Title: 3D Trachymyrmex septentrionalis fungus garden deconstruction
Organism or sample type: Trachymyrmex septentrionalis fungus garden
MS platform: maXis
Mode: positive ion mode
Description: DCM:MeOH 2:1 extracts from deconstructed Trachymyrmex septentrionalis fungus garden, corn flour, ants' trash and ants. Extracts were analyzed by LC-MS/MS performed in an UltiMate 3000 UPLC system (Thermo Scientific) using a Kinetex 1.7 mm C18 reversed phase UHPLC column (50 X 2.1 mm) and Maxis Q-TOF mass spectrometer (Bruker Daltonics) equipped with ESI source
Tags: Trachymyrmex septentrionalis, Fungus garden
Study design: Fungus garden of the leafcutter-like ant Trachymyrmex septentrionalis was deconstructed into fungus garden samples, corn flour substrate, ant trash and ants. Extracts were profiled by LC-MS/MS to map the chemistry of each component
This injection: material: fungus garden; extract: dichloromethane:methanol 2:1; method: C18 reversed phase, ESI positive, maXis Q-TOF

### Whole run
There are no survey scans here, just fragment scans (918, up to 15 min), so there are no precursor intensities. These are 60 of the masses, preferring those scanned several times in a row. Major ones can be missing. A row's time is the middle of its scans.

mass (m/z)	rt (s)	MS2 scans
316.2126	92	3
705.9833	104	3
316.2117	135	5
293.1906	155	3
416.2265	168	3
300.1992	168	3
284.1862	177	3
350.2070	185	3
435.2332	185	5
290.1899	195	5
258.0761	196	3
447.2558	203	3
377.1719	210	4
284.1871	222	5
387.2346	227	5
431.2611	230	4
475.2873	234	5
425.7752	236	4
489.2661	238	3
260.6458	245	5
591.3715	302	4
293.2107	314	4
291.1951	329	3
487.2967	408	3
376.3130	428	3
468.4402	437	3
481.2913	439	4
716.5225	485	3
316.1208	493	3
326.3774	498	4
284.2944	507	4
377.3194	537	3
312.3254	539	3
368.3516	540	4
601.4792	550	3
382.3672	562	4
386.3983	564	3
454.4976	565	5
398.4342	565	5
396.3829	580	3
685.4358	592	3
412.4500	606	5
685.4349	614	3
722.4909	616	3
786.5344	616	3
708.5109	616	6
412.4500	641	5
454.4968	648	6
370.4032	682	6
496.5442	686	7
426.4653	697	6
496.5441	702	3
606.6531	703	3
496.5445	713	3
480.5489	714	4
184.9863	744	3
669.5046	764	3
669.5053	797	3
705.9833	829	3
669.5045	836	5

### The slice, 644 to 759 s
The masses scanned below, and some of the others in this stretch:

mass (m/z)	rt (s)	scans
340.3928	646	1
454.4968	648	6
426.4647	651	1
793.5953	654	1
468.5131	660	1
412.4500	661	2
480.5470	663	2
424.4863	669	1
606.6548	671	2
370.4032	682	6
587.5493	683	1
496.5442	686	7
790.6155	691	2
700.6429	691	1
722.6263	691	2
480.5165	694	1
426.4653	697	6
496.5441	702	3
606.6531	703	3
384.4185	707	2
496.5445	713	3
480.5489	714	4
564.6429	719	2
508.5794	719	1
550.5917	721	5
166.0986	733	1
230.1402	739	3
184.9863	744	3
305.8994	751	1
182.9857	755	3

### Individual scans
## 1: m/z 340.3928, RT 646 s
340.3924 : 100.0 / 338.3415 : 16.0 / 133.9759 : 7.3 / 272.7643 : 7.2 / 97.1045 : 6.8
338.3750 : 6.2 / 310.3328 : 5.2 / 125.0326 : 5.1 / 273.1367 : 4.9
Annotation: Ion formula C23H50N+; adduct and structure open. A better scan would help confirm this.

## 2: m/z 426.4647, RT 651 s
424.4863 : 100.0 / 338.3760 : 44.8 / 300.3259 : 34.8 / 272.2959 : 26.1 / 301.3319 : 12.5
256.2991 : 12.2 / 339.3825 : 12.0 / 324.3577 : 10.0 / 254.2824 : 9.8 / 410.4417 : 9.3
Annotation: Tentative composition C28H60NO+. A better scan would help confirm this.

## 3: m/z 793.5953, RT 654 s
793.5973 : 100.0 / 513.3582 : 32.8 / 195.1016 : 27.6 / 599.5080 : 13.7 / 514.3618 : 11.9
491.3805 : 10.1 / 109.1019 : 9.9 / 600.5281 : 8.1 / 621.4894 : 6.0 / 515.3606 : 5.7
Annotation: C48H82NaO7+; most likely C48H82O7 as [M+Na]+. No structure assigned. (p = 0.76).
Peaks:
  793.5973: C48H82NaO7+ (precursor)
  600.5281: C41H69NaO+•
  599.5080: C39H67O4+
  195.1016: C11H15O3+
  109.1019: C8H13+

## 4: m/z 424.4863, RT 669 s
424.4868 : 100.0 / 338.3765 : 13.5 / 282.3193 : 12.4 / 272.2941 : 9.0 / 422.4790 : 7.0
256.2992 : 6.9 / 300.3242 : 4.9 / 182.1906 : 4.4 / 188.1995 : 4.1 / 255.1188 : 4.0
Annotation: Tentative composition C29H62N+.

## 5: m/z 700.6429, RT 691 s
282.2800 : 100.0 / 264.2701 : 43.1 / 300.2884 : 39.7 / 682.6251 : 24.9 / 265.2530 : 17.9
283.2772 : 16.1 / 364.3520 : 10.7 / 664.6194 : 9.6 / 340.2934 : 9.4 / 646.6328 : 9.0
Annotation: C42H86NO6+; most likely C42H85NO6 as [M+H]+. No structure assigned. (p = 0.80).
Peaks:
  282.2800: C18H36NO+
  265.2530: C18H33O+
  264.2701: C18H34N+

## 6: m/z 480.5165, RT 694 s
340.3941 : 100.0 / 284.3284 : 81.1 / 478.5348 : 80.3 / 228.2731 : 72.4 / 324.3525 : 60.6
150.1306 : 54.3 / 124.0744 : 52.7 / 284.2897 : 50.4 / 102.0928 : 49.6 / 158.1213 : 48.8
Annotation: Tentative composition C32H66NO+. A better scan would help confirm this.

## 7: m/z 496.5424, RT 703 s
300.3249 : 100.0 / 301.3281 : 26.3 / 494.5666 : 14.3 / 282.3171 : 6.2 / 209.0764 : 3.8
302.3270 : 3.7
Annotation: Ion formula C33H70NO+; adduct and structure open. A better scan would help confirm this.

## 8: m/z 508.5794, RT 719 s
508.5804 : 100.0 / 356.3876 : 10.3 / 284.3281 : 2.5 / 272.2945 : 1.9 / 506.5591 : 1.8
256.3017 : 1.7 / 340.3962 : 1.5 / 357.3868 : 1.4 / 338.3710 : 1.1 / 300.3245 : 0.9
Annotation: Tentative composition C35H74N+. A better scan would help confirm this.

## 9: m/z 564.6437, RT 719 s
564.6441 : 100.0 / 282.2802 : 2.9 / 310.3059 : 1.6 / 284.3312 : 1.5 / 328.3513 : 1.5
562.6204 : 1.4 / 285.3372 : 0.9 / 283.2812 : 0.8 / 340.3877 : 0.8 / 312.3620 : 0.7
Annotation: Tentative composition C39H82N+. A better scan would help confirm this.

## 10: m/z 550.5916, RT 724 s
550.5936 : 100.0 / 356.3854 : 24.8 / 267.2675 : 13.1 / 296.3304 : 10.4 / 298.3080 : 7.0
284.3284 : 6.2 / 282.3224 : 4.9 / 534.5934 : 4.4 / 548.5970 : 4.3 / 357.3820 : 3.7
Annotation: Tentative composition C37H76NO+.

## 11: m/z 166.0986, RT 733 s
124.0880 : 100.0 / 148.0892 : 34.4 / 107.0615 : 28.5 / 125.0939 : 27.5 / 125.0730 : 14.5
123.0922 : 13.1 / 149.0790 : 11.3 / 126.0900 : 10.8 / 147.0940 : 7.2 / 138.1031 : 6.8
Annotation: Tentative composition C8H12N3O+. (p = 0.52).
Peaks:
  138.1031: C7H12N3+ loss of CO
  124.0880: C6H10N3+ loss of C2H2O
  123.0922: C7H11N2+ loss of HNCO
  107.0615: C6H7N2+ loss of C2H5NO
Possible structures for C8H11N3O [M+H]+ (probability):
  N-(4,6-dimethylpyrimidin-2-yl)acetamide, CC(=O)Nc1nc(C)cc(C)n1 0.19
  something else 0.81

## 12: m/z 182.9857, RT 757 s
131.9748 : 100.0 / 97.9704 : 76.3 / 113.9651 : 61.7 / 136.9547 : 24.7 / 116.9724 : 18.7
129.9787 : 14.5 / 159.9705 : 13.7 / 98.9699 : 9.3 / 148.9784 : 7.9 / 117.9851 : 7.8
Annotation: Reads as inorganic or metal-containing ion. (p = 0.80)

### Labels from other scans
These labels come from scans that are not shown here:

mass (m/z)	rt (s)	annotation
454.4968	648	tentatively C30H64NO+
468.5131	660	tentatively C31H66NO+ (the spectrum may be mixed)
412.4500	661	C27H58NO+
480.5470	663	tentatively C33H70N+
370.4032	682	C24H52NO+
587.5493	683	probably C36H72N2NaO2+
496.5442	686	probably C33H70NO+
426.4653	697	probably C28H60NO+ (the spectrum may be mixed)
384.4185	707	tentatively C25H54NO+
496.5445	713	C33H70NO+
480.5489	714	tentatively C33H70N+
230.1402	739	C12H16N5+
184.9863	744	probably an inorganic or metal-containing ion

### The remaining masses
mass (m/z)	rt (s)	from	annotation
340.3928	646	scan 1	probably C23H50N+
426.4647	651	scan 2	tentatively C28H60NO+
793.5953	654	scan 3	probably C48H82O7 [M+Na]+
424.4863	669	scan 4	tentatively C29H62N+
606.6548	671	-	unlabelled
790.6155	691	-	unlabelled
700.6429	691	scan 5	probably C42H85NO6 [M+H]+
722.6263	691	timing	probably [M+Na]+ of the molecule that gives 700.6429 (C42H85NO6)
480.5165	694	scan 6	tentatively C32H66NO+
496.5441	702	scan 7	probably C33H70NO+
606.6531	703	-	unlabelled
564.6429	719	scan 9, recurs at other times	tentatively C39H82N+ (perhaps background, or a peak's tail)
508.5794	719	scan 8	tentatively C35H74N+
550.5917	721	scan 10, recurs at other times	tentatively C37H76NO+ (perhaps background, or a peak's tail)
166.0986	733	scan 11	tentatively C8H12N3O+
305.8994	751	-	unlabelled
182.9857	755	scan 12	probably an inorganic or metal-containing ion

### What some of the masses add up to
- At 691 s, 2 masses probably come from one molecule, C42H85NO6: 700.6429 [M+H]+ and 722.6263 [M+Na]+.